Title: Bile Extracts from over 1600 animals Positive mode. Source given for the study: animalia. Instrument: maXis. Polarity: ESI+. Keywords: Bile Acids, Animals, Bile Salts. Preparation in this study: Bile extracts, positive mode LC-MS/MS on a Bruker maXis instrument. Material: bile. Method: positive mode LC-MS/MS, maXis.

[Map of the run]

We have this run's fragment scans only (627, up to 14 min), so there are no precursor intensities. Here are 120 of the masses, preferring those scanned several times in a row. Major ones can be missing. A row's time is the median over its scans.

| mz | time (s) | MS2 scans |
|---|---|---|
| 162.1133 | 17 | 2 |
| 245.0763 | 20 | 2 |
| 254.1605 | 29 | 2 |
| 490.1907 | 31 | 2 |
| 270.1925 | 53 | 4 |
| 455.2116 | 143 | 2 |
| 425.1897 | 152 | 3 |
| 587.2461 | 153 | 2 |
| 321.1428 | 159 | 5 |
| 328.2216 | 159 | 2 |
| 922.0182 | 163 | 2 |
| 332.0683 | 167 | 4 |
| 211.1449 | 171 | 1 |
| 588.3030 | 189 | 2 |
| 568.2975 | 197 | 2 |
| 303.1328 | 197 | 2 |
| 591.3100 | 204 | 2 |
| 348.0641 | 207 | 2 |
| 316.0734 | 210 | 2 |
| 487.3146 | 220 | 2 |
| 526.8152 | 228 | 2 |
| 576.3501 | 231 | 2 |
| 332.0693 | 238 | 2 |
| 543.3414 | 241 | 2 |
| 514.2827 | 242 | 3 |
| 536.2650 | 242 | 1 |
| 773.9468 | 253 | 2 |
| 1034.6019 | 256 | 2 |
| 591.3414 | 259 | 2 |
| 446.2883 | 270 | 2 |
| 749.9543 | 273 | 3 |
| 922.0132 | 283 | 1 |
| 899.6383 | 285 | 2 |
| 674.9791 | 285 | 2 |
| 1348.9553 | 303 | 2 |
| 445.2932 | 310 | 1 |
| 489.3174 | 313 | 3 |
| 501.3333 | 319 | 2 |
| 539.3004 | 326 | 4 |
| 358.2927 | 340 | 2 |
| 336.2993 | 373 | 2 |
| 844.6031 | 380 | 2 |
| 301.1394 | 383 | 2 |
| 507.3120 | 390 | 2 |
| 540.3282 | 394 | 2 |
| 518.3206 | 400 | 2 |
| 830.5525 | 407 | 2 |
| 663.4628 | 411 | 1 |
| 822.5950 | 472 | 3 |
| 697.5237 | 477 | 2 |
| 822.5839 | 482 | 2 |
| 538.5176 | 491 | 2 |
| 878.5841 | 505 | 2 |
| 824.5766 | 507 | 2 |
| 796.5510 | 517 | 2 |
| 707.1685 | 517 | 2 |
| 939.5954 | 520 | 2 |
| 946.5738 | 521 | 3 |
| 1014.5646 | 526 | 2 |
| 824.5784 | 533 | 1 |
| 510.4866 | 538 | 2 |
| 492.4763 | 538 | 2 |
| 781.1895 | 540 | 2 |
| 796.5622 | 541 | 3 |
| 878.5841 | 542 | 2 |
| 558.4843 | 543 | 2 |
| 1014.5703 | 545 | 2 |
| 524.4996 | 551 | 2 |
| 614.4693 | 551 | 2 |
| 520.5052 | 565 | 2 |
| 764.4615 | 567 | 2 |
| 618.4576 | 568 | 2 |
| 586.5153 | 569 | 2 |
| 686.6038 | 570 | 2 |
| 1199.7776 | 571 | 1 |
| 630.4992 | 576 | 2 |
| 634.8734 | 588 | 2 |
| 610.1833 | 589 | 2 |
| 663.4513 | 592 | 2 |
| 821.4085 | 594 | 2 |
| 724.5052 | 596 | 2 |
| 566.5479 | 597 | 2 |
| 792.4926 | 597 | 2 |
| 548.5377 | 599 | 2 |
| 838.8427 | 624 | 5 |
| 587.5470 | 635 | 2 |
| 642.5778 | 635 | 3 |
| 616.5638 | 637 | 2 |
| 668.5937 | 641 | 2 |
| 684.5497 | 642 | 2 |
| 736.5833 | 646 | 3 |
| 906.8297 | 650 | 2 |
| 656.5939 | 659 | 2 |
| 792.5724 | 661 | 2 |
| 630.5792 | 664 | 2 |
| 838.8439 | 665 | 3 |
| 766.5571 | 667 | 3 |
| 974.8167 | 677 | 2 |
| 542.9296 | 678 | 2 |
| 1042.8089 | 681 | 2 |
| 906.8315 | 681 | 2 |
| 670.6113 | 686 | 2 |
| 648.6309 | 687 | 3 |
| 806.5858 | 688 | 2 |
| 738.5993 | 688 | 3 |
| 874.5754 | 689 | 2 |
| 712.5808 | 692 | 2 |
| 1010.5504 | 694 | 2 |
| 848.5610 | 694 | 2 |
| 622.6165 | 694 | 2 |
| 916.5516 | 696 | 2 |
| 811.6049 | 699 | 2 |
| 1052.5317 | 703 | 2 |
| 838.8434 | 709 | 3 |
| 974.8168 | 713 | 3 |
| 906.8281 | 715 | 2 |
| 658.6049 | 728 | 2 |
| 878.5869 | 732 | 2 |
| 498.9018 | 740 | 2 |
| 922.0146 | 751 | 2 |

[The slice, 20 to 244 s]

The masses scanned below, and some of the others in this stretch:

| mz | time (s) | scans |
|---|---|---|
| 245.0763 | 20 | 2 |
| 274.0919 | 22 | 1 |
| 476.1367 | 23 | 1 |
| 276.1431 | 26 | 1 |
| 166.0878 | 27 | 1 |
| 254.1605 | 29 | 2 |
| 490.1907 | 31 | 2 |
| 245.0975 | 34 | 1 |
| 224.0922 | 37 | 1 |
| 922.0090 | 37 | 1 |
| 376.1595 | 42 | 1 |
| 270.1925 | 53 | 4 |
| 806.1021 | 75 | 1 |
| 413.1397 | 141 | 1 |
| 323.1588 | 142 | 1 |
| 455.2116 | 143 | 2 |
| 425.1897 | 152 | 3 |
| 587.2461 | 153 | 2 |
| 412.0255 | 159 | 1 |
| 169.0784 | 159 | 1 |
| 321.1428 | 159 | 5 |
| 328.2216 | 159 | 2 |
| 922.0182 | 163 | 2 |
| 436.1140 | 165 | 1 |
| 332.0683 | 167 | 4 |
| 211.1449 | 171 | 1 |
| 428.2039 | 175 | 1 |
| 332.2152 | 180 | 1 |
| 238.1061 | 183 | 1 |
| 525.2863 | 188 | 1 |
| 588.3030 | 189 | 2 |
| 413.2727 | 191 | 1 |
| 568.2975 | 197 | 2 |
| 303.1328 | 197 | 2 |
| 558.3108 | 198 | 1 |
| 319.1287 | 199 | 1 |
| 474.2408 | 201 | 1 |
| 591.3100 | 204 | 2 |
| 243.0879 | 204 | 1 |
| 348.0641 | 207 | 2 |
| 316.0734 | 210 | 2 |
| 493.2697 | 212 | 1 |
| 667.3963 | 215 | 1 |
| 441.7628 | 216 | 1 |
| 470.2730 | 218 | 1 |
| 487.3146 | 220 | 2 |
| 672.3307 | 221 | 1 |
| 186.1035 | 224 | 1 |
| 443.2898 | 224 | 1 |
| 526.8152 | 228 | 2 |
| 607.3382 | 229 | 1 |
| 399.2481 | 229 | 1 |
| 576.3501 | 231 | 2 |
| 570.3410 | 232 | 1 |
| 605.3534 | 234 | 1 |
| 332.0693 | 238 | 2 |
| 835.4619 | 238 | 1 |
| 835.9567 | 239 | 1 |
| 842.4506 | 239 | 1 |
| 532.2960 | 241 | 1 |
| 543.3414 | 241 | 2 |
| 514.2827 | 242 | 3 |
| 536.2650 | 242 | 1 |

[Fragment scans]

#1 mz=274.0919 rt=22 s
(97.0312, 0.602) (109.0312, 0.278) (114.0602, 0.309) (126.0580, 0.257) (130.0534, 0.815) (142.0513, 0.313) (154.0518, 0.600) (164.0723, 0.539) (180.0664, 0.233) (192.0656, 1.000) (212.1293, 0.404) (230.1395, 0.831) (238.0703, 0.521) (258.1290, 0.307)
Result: Tentative composition C11H16NO7+. Some main peaks are unassigned, so the spectrum may be mixed.

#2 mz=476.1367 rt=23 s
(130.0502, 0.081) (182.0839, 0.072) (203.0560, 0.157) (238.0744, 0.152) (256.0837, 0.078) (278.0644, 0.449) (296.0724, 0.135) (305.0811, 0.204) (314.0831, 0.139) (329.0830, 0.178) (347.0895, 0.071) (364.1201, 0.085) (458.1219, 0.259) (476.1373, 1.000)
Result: Losses from the precursor: C6H10O5 to 314.0831, C6H12O6 to 296.0724.

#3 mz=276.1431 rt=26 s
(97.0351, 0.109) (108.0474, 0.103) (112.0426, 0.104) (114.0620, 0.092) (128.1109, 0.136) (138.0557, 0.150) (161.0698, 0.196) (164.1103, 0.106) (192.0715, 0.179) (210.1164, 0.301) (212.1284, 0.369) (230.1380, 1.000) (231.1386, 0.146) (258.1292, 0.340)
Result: Tentatively Verpacamide A, NC(N)=NCCCC1NC(=O)C2CCCN2C1=O or a related isomer (C11H19N5O2, [M+Na]+). Likely class: Carboxylic acids and derivatives. This ion alone may not settle the call.
Peak formulas, by exact mass:
  m/z 138.0557 C7H8NO2+ (loss of C4H11N4Na)
  m/z 230.1380 C10H17N5Na+ (loss of CH2O2)

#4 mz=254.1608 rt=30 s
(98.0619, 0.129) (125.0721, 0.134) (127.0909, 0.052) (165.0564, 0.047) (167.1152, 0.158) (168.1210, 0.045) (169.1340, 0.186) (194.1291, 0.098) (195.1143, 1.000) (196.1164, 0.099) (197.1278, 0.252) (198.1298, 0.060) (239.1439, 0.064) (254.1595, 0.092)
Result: Elutes with scan 3, and the two masses fit one molecule, C11H19N5O2, as [M+Na]+ there and [M+H]+ here. Tentatively Verpacamide A, NC(N)=NCCCC1NC(=O)C2CCCN2C1=O or a related isomer (C11H19N5O2, [M+H]+).
Peak formulas, by exact mass:
  m/z 98.0619 C5H8NO+ (loss of C6H12N4O)
  m/z 125.0721 C6H9N2O+ (loss of C5H11N3O)
  m/z 169.1340 C9H17N2O+ (loss of C2H3N3O)
  m/z 194.1291 C10H16N3O+ (loss of CH4N2O)
  m/z 195.1143 C10H15N2O2+ (loss of CH5N3)
  m/z 254.1595 precursor

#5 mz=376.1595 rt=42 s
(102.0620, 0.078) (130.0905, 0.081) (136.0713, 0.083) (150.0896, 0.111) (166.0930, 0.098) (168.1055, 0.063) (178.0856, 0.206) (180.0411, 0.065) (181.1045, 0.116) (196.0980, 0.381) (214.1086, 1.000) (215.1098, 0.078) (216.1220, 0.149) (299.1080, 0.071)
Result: Likely formula C16H25NO9 ([M+H]+, ion C16H26NO9+).
Peak formulas, by exact mass:
  m/z 178.0856 C10H12NO2+ (loss of C6H14O7)
  m/z 196.0980 C10H14NO3+ (loss of C6H12O6)
  m/z 214.1086 C10H16NO4+ (loss of C6H10O5)
  m/z 216.1220 C10H18NO4+ (loss of C6H8O5)

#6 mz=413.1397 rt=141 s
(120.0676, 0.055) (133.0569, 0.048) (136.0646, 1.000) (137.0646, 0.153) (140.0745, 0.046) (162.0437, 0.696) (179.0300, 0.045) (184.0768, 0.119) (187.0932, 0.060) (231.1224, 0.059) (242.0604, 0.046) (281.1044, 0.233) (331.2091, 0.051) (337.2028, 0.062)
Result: [M+H]+ of C15H20N6O8, probably N6-Threonylcarbamoyladenosine, CC(O)C(NC(=O)Nc1ncnc2c1ncn2C1OC(CO)C(O)C1O)C(=O)O. Likely class: Purine nucleosides.
Structure candidates for C15H20N6O8 [M+H]+, most likely first:
  72% N6-Threonylcarbamoyladenosine, CC(O)C(NC(=O)Nc1ncnc2c1ncn2C1OC(CO)C(O)C1O)C(=O)O
  28% other
Peak formulas, by exact mass:
  m/z 120.0676 C4H10NO3+ from *NC(C(=O)O)C(C)O
  m/z 184.0768 C12H10NO+
  m/z 242.0604 C5H12N3O8+ (loss of C10H9N3)

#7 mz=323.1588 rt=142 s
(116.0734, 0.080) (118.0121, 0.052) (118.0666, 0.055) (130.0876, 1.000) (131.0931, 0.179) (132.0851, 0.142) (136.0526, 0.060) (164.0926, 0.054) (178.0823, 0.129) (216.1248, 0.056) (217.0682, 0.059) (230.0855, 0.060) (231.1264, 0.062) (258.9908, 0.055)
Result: Likely formula C16H22N2O5 ([M+H]+, ion C16H23N2O5+).
Peak formulas, by exact mass:
  m/z 118.0121 C3H4NO4+
  m/z 118.0666 C8H8N+
  m/z 130.0876 C6H12NO2+ (loss of C10H11NO3)
  m/z 164.0926 C6H14NO4+ (loss of C10H9NO)
  m/z 216.1248 C10H18NO4+ (loss of C6H5NO)

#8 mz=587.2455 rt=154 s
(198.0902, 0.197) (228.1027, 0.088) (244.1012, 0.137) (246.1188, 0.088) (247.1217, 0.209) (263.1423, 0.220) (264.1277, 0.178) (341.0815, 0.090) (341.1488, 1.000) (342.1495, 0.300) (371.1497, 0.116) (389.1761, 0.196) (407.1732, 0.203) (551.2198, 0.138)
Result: Tentative composition C26H39N2O13+.
Peak formulas, by exact mass:
  m/z 198.0902 C13H12NO+
  m/z 228.1027 C14H14NO2+
  m/z 244.1012 C7H18NO8+
  m/z 247.1217 C17H15N2+
  m/z 341.0815 C10H17N2O11+
  m/z 371.1497 C16H23N2O8+
  m/z 551.2198 C26H35N2O11+ (loss of 2 H2O)

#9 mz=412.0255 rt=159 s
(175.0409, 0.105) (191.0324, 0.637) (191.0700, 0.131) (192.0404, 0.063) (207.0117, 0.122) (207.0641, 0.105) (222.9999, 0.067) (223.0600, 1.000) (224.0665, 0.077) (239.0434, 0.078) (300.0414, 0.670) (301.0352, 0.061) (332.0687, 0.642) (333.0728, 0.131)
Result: Losses from the precursor: SO3 to 332.0687. Tentative formulas, best first: C15H14N3O7S2+, score 0.20.

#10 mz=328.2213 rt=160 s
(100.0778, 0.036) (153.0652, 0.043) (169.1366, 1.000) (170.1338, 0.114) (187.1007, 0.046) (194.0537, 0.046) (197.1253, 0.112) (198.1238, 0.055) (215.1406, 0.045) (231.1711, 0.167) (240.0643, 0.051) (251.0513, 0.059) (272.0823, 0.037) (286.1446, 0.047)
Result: Tentative composition C16H30N3O4+. Some main peaks are unassigned, so the spectrum may be mixed.

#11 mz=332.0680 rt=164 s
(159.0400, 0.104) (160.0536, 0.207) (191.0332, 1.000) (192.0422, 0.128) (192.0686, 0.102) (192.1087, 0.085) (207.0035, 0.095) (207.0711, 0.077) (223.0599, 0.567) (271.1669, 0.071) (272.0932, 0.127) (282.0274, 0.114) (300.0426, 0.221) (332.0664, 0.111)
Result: Likely formula C15H13N3O4S ([M+H]+, ion C15H14N3O4S+). Likely class: Benzimidazoles. A better scan would help confirm this.
Structure candidates for C15H13N3O4S [M+H]+, most likely first:
  13% COC(=O)Nc1nc2ccc(S(=O)c3ccc(O)cc3)cc2[nH]1
  87% other
Peak formulas, by exact mass:
  m/z 159.0400 C5H7N2O4+ (loss of C10H7NS)
  m/z 191.0332 C10H7O4+ (loss of C5H7N3S)
  m/z 272.0932 C15H14NO4+ (loss of N2S)
  m/z 300.0426 C14H10N3O3S+ (loss of CH4O)

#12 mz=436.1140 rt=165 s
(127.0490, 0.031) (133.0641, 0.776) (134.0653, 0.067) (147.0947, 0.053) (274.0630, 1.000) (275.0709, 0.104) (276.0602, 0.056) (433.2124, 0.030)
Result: Losses from the precursor: C6H10O5 to 274.0630. Tentative formulas, best first: C19H22N3O7S+, score 0.09.

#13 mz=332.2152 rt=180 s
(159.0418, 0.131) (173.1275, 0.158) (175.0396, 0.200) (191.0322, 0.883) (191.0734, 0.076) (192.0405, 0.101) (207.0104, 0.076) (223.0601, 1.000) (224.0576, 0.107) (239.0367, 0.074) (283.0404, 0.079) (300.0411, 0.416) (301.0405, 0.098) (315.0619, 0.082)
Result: Tentative composition C15H30N3O5+. A better scan would help confirm this. Some main peaks are unassigned, so the spectrum may be mixed.

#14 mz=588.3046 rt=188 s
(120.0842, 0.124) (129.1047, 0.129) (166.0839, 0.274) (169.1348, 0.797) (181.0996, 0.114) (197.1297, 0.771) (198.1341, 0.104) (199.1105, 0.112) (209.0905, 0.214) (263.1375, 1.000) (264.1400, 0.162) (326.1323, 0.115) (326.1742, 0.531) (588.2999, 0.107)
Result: [M+H]+ of C29H41N5O8; probably CC(C)C(NC(=O)C1CCCN1)C(=O)NC(CCC(=O)O)C(=O)N1CCCC1C(=O)NC(Cc1ccccc1)C(=O)O or a near isomer.
Peak formulas, by exact mass:
  m/z 169.1348 C9H17N2O+
  m/z 197.1297 C10H17N2O2+
  m/z 588.2999 precursor

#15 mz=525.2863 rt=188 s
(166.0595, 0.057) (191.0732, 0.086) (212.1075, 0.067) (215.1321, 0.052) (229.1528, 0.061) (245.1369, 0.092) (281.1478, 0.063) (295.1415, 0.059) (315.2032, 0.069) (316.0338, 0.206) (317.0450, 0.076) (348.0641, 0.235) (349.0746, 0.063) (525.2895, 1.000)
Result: Composition C22H46NaO12+; not identified further. This ion alone may not settle the call.

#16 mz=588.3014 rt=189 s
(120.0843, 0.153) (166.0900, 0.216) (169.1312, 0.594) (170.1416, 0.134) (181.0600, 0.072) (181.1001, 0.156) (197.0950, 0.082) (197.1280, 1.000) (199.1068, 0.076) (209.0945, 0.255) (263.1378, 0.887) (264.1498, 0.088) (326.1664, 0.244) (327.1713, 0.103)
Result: [M+H]+ of C29H41N5O8; probably CC(C)C(NC(=O)C1CCCN1)C(=O)NC(CCC(=O)O)C(=O)N1CCCC1C(=O)NC(Cc1ccccc1)C(=O)O or a near isomer. Likely class: Polypeptides.
Peak formulas, by exact mass:
  m/z 170.1416 C7H16N5+
  m/z 181.1001 C14H13+
  m/z 197.1280 C10H17N2O2+
  m/z 264.1498 C17H18N3+
  m/z 326.1664 C10H24N5O7+

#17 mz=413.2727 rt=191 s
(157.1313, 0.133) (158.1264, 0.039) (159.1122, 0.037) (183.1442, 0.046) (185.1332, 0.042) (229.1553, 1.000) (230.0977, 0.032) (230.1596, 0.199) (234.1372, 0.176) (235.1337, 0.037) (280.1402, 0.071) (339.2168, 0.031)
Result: Likely formula C20H36N4O5 ([M+H]+, ion C20H37N4O5+). Likely class: Polypeptides. A better scan would help confirm this.
Peak formulas, by exact mass:
  m/z 185.1332 C14H17+
  m/z 229.1553 C11H21N2O3+ (loss of C9H16N2O2)

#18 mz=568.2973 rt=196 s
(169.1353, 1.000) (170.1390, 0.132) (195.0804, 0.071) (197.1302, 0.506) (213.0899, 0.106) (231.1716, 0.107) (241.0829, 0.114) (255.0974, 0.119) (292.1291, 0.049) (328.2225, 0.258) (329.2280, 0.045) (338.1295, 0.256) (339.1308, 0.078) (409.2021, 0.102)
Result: Likely formula C26H41N5O9 ([M+H]+, ion C26H42N5O9+). Likely class: Polypeptides. A better scan would help confirm this.
Peak formulas, by exact mass:
  m/z 169.1353 C9H17N2O+
  m/z 195.0804 C14H11O+
  m/z 197.1302 C10H17N2O2+
  m/z 231.1716 C11H23N2O3+
  m/z 241.0829 C10H13N2O5+
  m/z 255.0974 C11H15N2O5+
  m/z 338.1295 C10H20N5O8+

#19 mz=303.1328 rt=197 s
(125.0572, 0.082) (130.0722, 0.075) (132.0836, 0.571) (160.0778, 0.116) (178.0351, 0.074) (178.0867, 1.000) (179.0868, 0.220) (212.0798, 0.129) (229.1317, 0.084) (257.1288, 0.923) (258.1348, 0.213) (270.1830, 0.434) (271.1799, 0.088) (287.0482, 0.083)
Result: Tentative composition C16H19N2O4+.
Peak formulas, by exact mass:
  m/z 125.0572 C2H9N2O4+ (loss of C14H10)
  m/z 160.0778 C10H10NO+ (loss of C6H9NO3)
  m/z 178.0867 C10H12NO2+ (loss of C6H7NO2)
  m/z 179.0868 C14H11+ (loss of C2H8N2O4)
  m/z 257.1288 C15H17N2O2+ (loss of CH2O2)

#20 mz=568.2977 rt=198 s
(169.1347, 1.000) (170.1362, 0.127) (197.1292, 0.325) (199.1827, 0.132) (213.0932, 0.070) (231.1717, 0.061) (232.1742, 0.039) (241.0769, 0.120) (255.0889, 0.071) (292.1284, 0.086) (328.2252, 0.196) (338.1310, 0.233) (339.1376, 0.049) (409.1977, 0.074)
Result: Likely formula C26H41N5O9 ([M+H]+, ion C26H42N5O9+). Likely class: Polypeptides. A better scan would help confirm this.
Peak formulas, by exact mass:
  m/z 169.1347 C9H17N2O+
  m/z 197.1292 C10H17N2O2+
  m/z 199.1827 C11H23N2O+
  m/z 213.0932 C14H13O2+
  m/z 231.1717 C11H23N2O3+
  m/z 338.1310 C10H20N5O8+
  m/z 339.1376 C12H23N2O9+

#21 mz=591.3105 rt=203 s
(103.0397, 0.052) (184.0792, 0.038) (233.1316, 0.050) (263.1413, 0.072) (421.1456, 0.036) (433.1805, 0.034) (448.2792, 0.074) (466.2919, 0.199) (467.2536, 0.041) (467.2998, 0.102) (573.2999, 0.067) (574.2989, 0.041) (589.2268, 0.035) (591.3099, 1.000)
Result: Losses from the precursor: H2O to 573.2999.

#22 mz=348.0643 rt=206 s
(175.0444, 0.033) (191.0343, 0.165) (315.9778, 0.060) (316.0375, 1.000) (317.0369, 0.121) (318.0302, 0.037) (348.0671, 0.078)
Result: [M+H]+ of C15H13N3O5S; best candidate, uncertain: COC(=O)Nc1nc2ccc(S(=O)(=O)c3ccc(O)cc3)cc2[nH]1.
Structure candidates for C15H13N3O5S [M+H]+, most likely first:
  64% COC(=O)Nc1nc2ccc(S(=O)(=O)c3ccc(O)cc3)cc2[nH]1
  36% other
Peak formulas, by exact mass:
  m/z 191.0343 C10H7O4+ (loss of C5H7N3OS)
  m/z 316.0375 C14H10N3O4S+ (loss of CH4O)
  m/z 348.0671 precursor

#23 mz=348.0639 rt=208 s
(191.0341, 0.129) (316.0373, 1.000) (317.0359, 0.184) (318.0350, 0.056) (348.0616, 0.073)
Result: [M+H]+ of C15H13N3O5S; best candidate, uncertain: COC(=O)Nc1nc2ccc(S(=O)(=O)c3ccc(O)cc3)cc2[nH]1. Likely class: Benzimidazoles.
Structure candidates for C15H13N3O5S [M+H]+, most likely first:
  65% COC(=O)Nc1nc2ccc(S(=O)(=O)c3ccc(O)cc3)cc2[nH]1
  35% other
Peak formulas, by exact mass:
  m/z 191.0341 C10H7O4+ (loss of C5H7N3OS)
  m/z 316.0373 C14H10N3O4S+ (loss of CH4O)

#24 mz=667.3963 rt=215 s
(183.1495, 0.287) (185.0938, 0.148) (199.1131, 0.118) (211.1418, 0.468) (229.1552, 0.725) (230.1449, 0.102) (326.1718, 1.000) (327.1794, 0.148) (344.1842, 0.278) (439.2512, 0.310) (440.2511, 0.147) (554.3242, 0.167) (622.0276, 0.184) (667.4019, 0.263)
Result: Tentative composition C32H55N6O9+. A better scan would help confirm this.
Peak formulas, by exact mass:
  m/z 183.1495 C10H19N2O+
  m/z 185.0938 C8H13N2O3+
  m/z 199.1131 C14H15O+
  m/z 211.1418 C6H19N4O4+
  m/z 229.1552 C11H21N2O3+
  m/z 439.2512 C16H35N6O8+
  m/z 440.2511 C20H34N5O6+
  m/z 667.4019 precursor

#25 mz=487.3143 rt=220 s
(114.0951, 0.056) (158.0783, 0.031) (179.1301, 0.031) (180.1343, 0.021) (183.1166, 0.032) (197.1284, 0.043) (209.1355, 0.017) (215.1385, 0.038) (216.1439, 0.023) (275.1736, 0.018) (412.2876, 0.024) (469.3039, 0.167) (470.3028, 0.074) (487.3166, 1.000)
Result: Losses from the precursor: H2O to 469.3039, C2H5NO2 to 412.2876.

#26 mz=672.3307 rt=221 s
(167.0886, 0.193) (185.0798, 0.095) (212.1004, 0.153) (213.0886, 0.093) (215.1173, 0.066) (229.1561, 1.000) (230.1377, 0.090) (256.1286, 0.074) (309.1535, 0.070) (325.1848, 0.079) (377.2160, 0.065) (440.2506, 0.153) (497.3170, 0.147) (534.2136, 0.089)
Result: Unknown.

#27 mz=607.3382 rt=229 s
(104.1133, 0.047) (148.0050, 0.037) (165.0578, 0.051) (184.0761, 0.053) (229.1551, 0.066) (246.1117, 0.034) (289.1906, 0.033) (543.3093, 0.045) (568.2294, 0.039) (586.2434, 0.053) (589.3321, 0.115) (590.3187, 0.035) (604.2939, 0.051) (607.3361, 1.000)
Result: Losses from the precursor: NH3 to 590.3187, H2O to 589.3321.

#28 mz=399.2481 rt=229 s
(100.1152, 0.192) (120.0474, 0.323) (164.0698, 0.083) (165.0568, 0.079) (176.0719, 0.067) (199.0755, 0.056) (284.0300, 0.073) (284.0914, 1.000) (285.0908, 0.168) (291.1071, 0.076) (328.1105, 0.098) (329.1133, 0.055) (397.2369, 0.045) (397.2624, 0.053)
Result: Tentative composition C18H40O7P+. This ion alone may not settle the call. Some main peaks are unassigned, so the spectrum may be mixed.

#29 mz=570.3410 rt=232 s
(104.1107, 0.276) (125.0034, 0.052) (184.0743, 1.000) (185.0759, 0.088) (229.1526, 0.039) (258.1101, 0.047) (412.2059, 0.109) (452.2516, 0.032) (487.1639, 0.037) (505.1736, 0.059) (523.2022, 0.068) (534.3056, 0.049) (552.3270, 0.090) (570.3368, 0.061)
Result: Tentatively the lipid LPC 18:1;O3 (C26H52NO10P, [M+H]+). A better scan would help confirm this.
Peak formulas, by exact mass:
  m/z 258.1101 C8H21NO6P+
  m/z 412.2059 C17H35NO8P+ (loss of C9H18O2)
  m/z 552.3270 C26H51NO9P+ (loss of H2O)
  m/z 570.3368 precursor

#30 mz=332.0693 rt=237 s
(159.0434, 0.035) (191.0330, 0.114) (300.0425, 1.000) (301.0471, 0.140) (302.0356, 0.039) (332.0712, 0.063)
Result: [M+H]+ of C15H13N3O4S; best candidate, uncertain: COC(=O)Nc1nc2ccc(S(=O)(=O)c3ccccc3)cc2[nH]1.
Structure candidates for C15H13N3O4S [M+H]+, most likely first:
  62% COC(=O)Nc1nc2ccc(S(=O)(=O)c3ccccc3)cc2[nH]1
  38% other
Peak formulas, by exact mass:
  m/z 300.0425 C14H10N3O3S+ (loss of CH4O)
  m/z 332.0712 precursor

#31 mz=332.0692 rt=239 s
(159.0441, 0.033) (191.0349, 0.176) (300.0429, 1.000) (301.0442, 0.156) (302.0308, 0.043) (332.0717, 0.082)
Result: [M+H]+ of C15H13N3O4S; best candidate, uncertain: COC(=O)Nc1nc2ccc(S(=O)(=O)c3ccccc3)cc2[nH]1.
Structure candidates for C15H13N3O4S [M+H]+, most likely first:
  62% COC(=O)Nc1nc2ccc(S(=O)(=O)c3ccccc3)cc2[nH]1
  38% other
Peak formulas, by exact mass:
  m/z 191.0349 C10H7O4+ (loss of C5H7N3S)
  m/z 300.0429 C14H10N3O3S+ (loss of CH4O)
  m/z 332.0717 precursor

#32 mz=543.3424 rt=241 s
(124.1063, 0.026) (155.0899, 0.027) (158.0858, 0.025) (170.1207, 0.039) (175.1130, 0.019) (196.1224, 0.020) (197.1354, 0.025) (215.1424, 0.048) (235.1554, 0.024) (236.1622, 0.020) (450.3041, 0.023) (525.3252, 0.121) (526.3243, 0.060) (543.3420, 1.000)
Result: Tentative composition C31H47N2O6+. This ion alone may not settle the call.
Peak formulas, by exact mass:
  m/z 175.1130 C12H15O+
  m/z 215.1424 C15H19O+
  m/z 235.1554 C11H23O5+
  m/z 450.3041 C29H40NO3+ (loss of C2H7NO3)
  m/z 543.3420 precursor

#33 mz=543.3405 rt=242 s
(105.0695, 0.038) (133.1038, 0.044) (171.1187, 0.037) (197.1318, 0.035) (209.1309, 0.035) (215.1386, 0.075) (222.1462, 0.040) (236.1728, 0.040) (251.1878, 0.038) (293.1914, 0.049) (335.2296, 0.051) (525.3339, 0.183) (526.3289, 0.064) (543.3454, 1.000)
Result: Losses from the precursor: H2O to 525.3339.

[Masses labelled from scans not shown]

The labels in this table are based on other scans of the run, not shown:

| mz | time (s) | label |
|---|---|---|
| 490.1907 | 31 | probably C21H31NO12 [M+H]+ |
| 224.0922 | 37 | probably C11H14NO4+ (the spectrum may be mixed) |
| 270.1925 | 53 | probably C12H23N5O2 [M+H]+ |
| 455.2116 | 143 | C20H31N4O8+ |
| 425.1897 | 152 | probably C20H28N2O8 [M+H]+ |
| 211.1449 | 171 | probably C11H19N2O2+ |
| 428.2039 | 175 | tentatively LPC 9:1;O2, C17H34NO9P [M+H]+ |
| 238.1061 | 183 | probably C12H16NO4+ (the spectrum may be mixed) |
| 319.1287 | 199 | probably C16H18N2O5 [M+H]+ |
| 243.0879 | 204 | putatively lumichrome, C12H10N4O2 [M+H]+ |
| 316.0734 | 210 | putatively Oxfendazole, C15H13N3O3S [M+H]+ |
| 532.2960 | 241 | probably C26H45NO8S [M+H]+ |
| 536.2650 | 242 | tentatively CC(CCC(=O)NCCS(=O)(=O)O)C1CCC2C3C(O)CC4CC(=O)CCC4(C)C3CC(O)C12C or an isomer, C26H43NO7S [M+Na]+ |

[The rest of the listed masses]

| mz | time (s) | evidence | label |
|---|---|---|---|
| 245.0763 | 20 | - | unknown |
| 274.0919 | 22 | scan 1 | tentatively C11H16NO7+ (the spectrum may be mixed) |
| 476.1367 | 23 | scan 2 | unknown |
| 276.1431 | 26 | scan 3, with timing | probably [M+Na]+ of the molecule that gives 254.1605 (tentatively Verpacamide A or an isomer) |
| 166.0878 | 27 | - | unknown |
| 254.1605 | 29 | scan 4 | tentatively Verpacamide A or an isomer, C11H19N5O2 [M+H]+ |
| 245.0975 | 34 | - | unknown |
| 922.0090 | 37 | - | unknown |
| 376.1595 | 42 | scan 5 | probably C16H25NO9 [M+H]+ |
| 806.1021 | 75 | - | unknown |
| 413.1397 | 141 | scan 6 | likely N6-Threonylcarbamoyladenosine, C15H20N6O8 [M+H]+ |
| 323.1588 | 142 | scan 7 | probably C16H22N2O5 [M+H]+ |
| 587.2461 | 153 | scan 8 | tentatively C26H39N2O13+ |
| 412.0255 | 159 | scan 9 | unknown |
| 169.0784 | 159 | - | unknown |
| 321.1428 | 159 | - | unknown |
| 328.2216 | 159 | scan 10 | tentatively C16H30N3O4+ (the spectrum may be mixed) |
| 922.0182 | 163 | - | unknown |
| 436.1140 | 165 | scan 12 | unknown |
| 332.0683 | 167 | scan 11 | probably C15H13N3O4S [M+H]+ |
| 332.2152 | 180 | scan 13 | tentatively C15H30N3O5+ (the spectrum may be mixed) |
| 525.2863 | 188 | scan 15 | probably C22H46NaO12+ |
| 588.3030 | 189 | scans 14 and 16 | likely CC(C)C(NC(=O)C1CCCN1)C(=O)NC(CCC(=O)O)C(=O)N1CCCC1C(=O)NC(Cc1ccccc1)C(=O)O or an isomer, C29H41N5O8 [M+H]+ |
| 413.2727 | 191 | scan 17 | probably C20H36N4O5 [M+H]+ |
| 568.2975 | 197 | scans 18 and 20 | probably C26H41N5O9 [M+H]+ |
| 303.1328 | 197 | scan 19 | tentatively C16H19N2O4+ |
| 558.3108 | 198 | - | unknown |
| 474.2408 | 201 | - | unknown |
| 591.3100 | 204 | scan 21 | unknown |
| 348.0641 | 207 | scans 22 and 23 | tentatively COC(=O)Nc1nc2ccc(S(=O)(=O)c3ccc(O)cc3)cc2[nH]1, C15H13N3O5S [M+H]+ |
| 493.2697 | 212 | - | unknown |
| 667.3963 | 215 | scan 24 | tentatively C32H55N6O9+ |
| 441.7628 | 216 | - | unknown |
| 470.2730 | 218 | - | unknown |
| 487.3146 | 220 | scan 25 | unknown |
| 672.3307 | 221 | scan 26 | unknown |
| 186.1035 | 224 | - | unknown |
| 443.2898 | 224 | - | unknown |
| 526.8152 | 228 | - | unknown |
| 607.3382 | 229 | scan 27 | unknown |
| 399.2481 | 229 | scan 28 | tentatively C18H40O7P+ (the spectrum may be mixed) |
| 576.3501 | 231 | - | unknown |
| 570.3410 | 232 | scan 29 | tentatively LPC 18:1;O3, C26H52NO10P [M+H]+ |
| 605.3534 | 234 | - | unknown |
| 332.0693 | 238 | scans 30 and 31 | tentatively COC(=O)Nc1nc2ccc(S(=O)(=O)c3ccccc3)cc2[nH]1, C15H13N3O4S [M+H]+ |
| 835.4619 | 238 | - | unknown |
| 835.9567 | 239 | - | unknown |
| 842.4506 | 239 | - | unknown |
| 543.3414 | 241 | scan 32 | tentatively C31H47N2O6+ |
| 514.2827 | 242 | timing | probably [M+H]+ of the molecule that gives 536.2650 (C26H43NO7S) |

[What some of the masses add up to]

- At 29 s, 2 masses probably come from one molecule, tentatively Verpacamide A or an isomer (C11H19N5O2): 254.1605 [M+H]+ and 276.1431 [M+Na]+.
- At 242 s, 2 masses probably come from one molecule, tentatively CC(CCC(=O)NCCS(=O)(=O)O)C1CCC2C3C(O)CC4CC(=O)CCC4(C)C3CC(O)C12C or an isomer (C26H43NO7S): 536.2650 [M+Na]+ and 514.2827 [M+H]+.